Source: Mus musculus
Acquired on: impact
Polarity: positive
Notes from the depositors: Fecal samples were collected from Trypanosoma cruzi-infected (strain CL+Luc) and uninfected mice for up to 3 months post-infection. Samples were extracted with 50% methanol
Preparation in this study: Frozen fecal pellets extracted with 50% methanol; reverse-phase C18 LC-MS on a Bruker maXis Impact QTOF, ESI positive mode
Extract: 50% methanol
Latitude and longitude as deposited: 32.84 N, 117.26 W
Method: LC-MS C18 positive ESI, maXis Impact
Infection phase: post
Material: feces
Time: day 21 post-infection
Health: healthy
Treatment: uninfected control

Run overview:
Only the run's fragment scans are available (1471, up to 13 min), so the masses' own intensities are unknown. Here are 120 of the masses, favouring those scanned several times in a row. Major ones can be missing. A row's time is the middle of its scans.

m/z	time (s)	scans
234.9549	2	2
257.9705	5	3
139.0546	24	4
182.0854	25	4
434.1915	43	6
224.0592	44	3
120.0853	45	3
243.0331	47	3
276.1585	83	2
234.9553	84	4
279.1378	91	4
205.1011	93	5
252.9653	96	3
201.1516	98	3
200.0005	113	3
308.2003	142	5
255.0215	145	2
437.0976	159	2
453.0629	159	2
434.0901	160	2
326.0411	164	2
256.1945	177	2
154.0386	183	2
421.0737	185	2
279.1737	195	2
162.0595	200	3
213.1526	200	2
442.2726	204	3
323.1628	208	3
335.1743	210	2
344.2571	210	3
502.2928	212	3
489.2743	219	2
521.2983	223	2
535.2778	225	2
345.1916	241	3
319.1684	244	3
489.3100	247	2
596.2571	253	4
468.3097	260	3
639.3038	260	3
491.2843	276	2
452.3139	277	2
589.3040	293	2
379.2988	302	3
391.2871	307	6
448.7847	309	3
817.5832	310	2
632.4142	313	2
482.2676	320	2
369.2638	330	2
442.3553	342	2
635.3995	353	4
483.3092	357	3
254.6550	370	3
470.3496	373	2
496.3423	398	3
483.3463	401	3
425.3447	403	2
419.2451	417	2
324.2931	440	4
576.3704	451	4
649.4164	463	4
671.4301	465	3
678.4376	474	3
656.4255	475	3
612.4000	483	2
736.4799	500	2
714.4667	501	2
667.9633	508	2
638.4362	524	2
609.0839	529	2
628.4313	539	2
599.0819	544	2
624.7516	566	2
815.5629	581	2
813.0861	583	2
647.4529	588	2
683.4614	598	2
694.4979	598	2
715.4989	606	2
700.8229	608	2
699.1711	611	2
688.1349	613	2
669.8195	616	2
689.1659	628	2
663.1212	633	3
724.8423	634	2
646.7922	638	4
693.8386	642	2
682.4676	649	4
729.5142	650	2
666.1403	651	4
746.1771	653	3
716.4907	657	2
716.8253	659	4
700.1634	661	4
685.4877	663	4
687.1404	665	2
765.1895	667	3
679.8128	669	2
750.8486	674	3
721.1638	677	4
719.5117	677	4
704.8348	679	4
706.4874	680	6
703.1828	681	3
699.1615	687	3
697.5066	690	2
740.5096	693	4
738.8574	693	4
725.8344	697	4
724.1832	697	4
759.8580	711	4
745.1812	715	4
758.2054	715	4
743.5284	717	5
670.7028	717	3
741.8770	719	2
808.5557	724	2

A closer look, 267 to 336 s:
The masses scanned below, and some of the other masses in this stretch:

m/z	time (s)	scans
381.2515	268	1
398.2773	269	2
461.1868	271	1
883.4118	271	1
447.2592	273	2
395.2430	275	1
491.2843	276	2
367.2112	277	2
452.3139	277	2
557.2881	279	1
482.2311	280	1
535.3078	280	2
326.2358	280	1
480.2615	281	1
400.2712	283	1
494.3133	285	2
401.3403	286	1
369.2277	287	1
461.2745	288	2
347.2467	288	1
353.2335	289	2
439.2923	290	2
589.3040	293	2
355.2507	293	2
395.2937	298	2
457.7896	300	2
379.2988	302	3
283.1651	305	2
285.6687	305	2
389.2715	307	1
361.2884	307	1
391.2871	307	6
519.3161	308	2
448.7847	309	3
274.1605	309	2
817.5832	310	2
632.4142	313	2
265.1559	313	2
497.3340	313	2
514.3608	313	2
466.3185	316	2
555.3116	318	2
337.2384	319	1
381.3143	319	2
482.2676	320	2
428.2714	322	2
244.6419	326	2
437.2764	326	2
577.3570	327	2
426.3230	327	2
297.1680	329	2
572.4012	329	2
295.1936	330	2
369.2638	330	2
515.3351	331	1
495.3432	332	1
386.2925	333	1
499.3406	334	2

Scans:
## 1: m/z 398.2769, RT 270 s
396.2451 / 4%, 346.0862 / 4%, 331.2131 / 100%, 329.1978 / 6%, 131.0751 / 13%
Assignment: Likely formula C18H36O8 ([M+NH4]+, ion C18H40NO8+). Another ion of the same compound would help confirm this.
Peaks: 331.2131: C17H31O6+

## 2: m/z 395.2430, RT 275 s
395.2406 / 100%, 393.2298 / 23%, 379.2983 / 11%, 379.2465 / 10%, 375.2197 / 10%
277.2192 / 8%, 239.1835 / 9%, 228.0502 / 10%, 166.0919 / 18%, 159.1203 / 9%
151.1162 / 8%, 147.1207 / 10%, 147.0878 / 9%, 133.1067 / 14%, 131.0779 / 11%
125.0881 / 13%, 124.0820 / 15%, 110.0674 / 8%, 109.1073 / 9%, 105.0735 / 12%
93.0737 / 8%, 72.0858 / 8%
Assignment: Best ion formula, uncertain: C20H36NaO6+. This scan alone may not settle the call.

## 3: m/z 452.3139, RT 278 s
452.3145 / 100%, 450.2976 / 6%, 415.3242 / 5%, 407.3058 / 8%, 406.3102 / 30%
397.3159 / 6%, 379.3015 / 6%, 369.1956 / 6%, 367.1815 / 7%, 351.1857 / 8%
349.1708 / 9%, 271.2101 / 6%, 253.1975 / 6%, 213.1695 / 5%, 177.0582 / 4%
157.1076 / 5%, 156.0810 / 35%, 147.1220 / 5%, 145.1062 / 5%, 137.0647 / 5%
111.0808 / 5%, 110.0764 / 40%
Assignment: Best ion formula, uncertain: C24H42N3O5+.

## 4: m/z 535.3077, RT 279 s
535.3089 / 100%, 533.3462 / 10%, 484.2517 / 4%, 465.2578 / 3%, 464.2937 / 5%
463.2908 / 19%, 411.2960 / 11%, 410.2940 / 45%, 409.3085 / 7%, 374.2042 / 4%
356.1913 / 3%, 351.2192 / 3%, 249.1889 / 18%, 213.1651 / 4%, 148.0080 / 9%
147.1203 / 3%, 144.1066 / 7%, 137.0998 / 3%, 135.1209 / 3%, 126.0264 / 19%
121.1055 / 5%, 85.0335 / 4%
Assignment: Best ion formula, uncertain: C25H47N2O8S+.
Candidates for C25H46N2O8S [M+H]+, with the chance of each: C[N+](C)(C)CC(CC(=O)[O-])OC(=O)CCCCCCCC=CCCCCCC(=O)NCCS(=O)(=O)O (in silico) 22% | something else 78%
Peaks: 535.3089: C25H47N2O8S+ precursor | 374.2042: C18H32NO5S+ | 356.1913: C18H30NO4S+ | 249.1889: C13H29O2S+ | 213.1651: C16H21+ | 148.0080: C4H6NO3S+ | 147.1203: C8H19S+

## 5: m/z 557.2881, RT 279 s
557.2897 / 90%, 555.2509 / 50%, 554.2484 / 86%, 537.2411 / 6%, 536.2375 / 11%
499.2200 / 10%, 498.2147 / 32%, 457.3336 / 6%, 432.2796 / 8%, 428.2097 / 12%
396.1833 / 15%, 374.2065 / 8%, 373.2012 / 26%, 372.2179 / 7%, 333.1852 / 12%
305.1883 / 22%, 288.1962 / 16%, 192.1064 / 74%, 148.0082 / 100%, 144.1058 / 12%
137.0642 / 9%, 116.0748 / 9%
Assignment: Likely formula C25H46N2O8S ([M+Na]+, ion C25H46N2NaO8S+). Another ion of the same compound would help confirm this.
Peaks: 557.2897: C25H46N2NaO8S+ precursor | 498.2147: C22H37NNaO8S+ loss of C3H9N | 457.3336: C24H45N2O6+ loss of CHNaO2S | 396.1833: C18H31NNaO5S+ | 192.1064: C8H18NO2S+ | 148.0082: C4H6NO3S+ | 137.0642: C5H13O2S+

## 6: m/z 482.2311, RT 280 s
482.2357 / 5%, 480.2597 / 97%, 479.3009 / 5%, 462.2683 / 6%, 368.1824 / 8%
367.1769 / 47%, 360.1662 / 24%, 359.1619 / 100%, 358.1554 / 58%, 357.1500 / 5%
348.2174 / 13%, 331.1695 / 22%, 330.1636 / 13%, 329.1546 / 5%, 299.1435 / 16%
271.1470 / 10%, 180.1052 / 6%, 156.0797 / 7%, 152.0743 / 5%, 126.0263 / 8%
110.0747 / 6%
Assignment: Likely formula C26H31N3O6 ([M+H]+, ion C26H32N3O6+). Likely class: Tetrapyrroles and derivatives. This scan alone may not settle the call.
Peaks: 482.2357: C26H32N3O6+ precursor | 359.1619: C19H23N2O5+ | 330.1636: C21H20N3O+ | 271.1470: C16H19N2O2+

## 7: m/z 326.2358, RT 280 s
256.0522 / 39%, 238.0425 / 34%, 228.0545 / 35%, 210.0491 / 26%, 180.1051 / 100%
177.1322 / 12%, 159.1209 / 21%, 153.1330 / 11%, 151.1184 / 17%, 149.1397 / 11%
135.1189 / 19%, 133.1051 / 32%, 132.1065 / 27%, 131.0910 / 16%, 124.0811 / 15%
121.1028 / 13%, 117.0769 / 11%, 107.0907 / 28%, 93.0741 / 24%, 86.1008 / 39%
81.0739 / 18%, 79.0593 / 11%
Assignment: No formula scored well. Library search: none.

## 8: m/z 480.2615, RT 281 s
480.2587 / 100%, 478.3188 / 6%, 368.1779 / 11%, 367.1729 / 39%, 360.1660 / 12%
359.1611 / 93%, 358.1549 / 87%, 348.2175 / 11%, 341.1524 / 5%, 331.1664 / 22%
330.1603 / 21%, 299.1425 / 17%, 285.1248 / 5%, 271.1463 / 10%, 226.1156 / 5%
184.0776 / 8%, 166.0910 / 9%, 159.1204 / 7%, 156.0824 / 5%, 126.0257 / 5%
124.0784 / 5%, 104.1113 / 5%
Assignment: Precursor loses C5H8O4 to 348.2175. No formula scored well. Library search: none.

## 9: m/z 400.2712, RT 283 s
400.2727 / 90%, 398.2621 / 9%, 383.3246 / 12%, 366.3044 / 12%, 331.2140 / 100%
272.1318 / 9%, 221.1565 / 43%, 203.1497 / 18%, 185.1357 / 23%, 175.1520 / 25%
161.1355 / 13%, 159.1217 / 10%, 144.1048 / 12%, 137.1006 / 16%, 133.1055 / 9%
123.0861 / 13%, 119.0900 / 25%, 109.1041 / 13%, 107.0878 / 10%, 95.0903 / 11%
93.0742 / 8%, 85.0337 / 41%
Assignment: The ion is C21H38NO6+.

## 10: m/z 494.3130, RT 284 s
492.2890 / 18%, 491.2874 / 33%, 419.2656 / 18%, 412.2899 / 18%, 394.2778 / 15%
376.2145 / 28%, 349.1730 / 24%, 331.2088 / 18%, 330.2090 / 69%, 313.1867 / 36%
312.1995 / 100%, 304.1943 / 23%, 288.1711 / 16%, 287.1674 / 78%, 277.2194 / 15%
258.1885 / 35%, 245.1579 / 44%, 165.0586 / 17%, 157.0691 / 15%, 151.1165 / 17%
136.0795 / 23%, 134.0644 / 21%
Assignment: Best ion formula, uncertain: C27H44NO7+. This spectrum alone may not be enough to confirm it.

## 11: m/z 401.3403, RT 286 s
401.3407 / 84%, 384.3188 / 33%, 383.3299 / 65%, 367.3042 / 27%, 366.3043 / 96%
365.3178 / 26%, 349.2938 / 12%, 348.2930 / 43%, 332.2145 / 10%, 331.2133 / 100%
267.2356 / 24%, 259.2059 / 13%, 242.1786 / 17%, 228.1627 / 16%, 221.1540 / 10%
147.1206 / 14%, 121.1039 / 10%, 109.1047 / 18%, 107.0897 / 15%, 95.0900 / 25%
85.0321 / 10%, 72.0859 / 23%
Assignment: Likely formula C22H44N2O4 ([M+H]+, ion C22H45N2O4+).

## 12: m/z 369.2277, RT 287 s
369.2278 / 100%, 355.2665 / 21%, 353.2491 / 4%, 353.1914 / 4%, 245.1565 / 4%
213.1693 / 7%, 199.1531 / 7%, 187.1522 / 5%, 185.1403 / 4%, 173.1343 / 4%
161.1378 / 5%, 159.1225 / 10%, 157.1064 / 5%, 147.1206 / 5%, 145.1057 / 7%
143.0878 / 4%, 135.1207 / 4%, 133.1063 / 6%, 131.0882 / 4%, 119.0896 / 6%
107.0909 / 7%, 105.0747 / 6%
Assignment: The ion is C18H34NaO6+. Another ion of the same compound would help confirm this.

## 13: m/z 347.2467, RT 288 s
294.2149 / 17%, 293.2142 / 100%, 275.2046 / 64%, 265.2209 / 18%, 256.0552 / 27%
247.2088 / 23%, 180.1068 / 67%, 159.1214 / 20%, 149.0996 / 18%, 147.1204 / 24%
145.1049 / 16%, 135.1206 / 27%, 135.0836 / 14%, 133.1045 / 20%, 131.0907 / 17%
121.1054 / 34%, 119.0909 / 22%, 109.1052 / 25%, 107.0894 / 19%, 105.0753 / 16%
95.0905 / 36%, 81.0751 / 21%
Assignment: Likely formula C18H34O6 ([M+H]+, ion C18H35O6+). Some main peaks are unassigned, so the spectrum may be mixed.

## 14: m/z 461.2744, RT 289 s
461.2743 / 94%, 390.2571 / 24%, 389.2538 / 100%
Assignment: Likely formula C21H42O9 ([M+Na]+, ion C21H42NaO9+).
Candidates for C21H42O9 [M+Na]+, with the chance of each: CC(O)COC(C)COC(C)COC(C)COC(C)COC(C)COCCC(=O)O 24% | CC(O)COC(C)COC(C)COC(C)COC(C)COC(C)COC(C)C(=O)O (in silico) 11% | something else 65%

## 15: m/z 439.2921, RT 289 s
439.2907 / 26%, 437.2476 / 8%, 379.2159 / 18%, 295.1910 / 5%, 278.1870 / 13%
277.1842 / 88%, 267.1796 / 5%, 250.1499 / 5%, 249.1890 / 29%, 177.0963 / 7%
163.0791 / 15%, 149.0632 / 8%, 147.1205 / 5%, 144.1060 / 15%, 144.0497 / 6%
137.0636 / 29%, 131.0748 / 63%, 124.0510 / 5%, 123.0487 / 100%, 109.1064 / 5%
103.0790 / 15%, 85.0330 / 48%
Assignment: Comes out with scan 14, and together they fit one molecule, C21H42O9, as [M+Na]+ there and [M+H]+ here. So this ion is probably C21H43O9+.

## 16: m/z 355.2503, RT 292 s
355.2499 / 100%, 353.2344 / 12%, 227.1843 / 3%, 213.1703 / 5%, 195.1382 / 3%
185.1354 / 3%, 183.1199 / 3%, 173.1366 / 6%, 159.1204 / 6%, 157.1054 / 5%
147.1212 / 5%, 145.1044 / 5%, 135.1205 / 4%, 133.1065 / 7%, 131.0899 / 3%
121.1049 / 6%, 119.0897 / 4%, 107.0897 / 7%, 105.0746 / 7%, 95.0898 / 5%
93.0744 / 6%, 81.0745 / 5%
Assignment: Best ion formula, uncertain: C20H35O5+.

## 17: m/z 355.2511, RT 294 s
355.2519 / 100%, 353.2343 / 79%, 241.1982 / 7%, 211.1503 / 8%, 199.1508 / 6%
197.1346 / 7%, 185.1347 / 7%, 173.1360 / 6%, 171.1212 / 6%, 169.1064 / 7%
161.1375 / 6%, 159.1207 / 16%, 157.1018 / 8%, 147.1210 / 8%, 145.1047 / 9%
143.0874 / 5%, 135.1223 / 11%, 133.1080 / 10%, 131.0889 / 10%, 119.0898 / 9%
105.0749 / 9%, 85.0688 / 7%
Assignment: The ion is C20H35O5+. This scan alone may not settle the call.

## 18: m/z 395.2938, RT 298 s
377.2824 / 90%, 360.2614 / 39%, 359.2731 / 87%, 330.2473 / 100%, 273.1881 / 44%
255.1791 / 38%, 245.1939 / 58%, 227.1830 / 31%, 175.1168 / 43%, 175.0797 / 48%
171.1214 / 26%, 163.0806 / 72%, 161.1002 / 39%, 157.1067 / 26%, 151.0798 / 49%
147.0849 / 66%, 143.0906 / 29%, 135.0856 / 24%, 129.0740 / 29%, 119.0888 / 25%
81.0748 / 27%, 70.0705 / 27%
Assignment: The ion is C22H39N2O4+. This scan alone may not settle the call. Some main peaks are unassigned, so the spectrum may be mixed.

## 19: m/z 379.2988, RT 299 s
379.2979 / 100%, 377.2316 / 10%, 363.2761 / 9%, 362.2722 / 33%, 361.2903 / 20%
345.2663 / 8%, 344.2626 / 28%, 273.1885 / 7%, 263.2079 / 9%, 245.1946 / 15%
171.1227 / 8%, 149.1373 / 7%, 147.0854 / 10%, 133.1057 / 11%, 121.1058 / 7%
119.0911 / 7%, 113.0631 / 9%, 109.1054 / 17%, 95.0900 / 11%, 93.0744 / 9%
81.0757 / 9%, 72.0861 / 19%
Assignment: The ion is C22H39N2O3+. This scan alone may not settle the call.

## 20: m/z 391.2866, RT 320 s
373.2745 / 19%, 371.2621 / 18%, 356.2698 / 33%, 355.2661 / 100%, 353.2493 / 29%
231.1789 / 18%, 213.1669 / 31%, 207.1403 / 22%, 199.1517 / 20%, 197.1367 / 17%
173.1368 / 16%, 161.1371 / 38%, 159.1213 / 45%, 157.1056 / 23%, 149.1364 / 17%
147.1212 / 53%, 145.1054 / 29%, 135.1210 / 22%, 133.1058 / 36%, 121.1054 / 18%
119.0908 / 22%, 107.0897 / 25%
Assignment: The ion is C24H39O4+. This scan alone may not settle the call. Some main peaks are unassigned, so the spectrum may be mixed.

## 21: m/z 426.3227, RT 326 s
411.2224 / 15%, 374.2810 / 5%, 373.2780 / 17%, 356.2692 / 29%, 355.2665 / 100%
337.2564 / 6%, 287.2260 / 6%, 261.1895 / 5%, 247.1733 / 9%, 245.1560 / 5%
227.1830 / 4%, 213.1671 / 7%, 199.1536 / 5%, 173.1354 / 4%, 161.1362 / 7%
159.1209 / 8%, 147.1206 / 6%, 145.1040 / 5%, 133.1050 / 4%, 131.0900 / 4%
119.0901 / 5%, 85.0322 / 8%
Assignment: Likely cholic acid, CC(CCC(=O)O)C1CCC2C3C(O)CC4CC(O)CCC4(C)C3CC(O)C12C or a close isomer (C24H40O5, [M+NH4]+). Likely class: Steroids and steroid derivatives. This scan alone may not settle the call.
Candidates for C24H40O5 [M+NH4]+, with the chance of each: cholic acid, CC(CCC(=O)O)C1CCC2C3C(O)CC4CC(O)CCC4(C)C3CC(O)C12C 10% | 1,3,12-Trihydroxycholan-24-oic acid, CC(CCC(=O)O)C1CCC2C3CCC4CC(O)CC(O)C4(C)C3CC(O)C12C 5% | CC(CCC(=O)O)C1CC(O)C2C3CCC4CC(O)CCC4(C)C3C(O)CC12C 3% | something else 82%
Peaks: 373.2780: C24H37O3+ loss of 2 H2O + NH3 | 355.2665: C24H35O2+ | 337.2564: C24H33O+ | 287.2260: C16H31O4+

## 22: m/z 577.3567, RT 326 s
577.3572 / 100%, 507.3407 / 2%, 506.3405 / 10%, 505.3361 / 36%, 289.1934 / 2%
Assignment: Likely formula C27H54O11 ([M+Na]+, ion C27H54NaO11+). Likely class: Organooxygen compounds. Another ion of the same compound would help confirm this.

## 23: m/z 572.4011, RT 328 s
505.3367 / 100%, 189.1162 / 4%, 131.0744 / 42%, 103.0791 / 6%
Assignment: Elutes with scan 22, and the two masses fit one molecule, C27H54O11, as [M+Na]+ there and [M+NH4]+ here. So this ion is probably C27H58NO11+.
Peaks: 505.3367: C26H49O9+

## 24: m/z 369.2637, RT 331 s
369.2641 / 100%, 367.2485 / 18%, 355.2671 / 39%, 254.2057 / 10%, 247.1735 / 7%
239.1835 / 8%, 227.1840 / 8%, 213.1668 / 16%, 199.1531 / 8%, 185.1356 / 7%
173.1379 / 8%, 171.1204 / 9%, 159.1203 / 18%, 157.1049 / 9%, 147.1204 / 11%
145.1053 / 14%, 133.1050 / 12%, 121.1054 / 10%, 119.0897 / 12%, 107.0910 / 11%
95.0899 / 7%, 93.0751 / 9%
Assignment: Best ion formula, uncertain: C21H37O5+. Another ion of the same compound would help confirm this. Some main peaks are unassigned, so the spectrum may be mixed.

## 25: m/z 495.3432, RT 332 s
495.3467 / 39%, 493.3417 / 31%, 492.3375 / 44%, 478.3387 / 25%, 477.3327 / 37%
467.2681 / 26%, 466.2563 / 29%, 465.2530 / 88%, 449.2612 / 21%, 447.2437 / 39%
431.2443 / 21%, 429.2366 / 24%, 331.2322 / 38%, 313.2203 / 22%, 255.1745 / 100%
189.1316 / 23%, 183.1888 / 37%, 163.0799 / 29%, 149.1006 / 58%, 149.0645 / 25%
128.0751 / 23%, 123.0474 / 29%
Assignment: Best ion formula, uncertain: C27H47N2O6+. This scan alone may not settle the call. Some main peaks are unassigned, so the spectrum may be mixed.

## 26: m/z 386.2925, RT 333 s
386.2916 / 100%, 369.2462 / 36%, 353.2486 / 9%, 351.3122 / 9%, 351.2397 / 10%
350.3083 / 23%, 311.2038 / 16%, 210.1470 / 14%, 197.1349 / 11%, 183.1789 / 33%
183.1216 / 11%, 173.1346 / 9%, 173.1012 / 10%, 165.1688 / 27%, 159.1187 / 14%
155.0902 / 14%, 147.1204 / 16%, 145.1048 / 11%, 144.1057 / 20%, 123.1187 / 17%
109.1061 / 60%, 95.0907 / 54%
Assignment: The ion is C21H40NO5+. This scan alone may not settle the call. Some main peaks are unassigned, so the spectrum may be mixed.

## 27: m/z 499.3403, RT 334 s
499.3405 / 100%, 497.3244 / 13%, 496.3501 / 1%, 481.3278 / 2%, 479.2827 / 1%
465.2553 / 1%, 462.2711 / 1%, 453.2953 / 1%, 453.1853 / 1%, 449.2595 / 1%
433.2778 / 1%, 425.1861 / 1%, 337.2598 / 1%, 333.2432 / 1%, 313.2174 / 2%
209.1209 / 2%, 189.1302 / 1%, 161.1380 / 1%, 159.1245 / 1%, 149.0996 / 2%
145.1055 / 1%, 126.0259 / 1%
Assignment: Best ion formula, uncertain: C29H48NaO5+. This scan alone may not settle the call.

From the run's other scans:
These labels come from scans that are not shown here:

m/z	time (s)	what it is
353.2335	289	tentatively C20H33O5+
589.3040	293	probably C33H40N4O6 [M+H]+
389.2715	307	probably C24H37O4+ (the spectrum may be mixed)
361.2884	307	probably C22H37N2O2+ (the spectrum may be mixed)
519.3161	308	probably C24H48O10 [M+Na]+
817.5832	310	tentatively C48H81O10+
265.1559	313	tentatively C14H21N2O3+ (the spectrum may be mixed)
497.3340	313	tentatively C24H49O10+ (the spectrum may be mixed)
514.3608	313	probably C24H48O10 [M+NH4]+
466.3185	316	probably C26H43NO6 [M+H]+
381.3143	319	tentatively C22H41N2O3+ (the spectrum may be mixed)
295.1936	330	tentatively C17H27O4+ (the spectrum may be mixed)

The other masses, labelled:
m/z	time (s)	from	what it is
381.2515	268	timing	probably [M+H]+ of the molecule that gives 398.2773 (C18H36O8)
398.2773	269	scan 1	probably C18H36O8 [M+NH4]+
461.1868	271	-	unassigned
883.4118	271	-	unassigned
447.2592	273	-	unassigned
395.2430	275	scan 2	tentatively C20H36NaO6+
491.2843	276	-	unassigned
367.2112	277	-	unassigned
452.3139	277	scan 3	tentatively C24H42N3O5+
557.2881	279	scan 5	probably C25H46N2O8S [M+Na]+
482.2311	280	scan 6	probably C26H31N3O6 [M+H]+
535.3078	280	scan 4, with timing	probably [M+H]+ of the molecule that gives 557.2881 (C25H46N2O8S)
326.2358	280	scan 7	unassigned
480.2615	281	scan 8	unassigned
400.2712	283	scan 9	probably C21H38NO6+
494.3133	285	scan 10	tentatively C27H44NO7+
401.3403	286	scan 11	probably C22H44N2O4 [M+H]+
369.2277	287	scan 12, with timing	probably [M+Na]+ of the molecule that gives 347.2467 (C18H34O6)
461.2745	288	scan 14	probably C21H42O9 [M+Na]+
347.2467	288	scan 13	probably C18H34O6 [M+H]+ (the spectrum may be mixed)
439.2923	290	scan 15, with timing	probably [M+H]+ of the molecule that gives 461.2745 (C21H42O9)
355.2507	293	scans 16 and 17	tentatively C20H35O5+
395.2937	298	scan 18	probably C22H39N2O4+ (the spectrum may be mixed)
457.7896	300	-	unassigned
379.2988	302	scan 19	probably C22H39N2O3+
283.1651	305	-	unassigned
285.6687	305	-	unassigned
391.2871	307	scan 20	probably C24H39O4+ (the spectrum may be mixed)
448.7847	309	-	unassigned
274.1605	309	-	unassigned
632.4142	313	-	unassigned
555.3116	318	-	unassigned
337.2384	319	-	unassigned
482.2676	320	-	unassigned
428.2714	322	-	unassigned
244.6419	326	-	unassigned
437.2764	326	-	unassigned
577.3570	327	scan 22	probably C27H54O11 [M+Na]+
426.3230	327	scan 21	likely cholic acid or an isomer, C24H40O5 [M+NH4]+
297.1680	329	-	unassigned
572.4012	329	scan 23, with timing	probably [M+NH4]+ of the molecule that gives 577.3570 (C27H54O11)
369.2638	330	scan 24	tentatively C21H37O5+ (the spectrum may be mixed)
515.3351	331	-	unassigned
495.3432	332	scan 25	tentatively C27H47N2O6+ (the spectrum may be mixed)
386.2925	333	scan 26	probably C21H40NO5+ (the spectrum may be mixed)
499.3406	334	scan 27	tentatively C29H48NaO5+

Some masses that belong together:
- At 269 s, 2 masses probably come from one molecule, C18H36O8: 398.2773 [M+NH4]+ and 381.2515 [M+H]+.
- At 279 s, 2 masses probably come from one molecule, C25H46N2O8S: 557.2881 [M+Na]+ and 535.3078 [M+H]+.
- At 288 s, 2 masses probably come from one molecule, C21H42O9: 461.2745 [M+Na]+ and 439.2923 [M+H]+.
- At 288 s, 2 masses probably come from one molecule, C18H34O6: 347.2467 [M+H]+ and 369.2277 [M+Na]+.
- At 327 s, 2 masses probably come from one molecule, C27H54O11: 577.3570 [M+Na]+ and 572.4012 [M+NH4]+.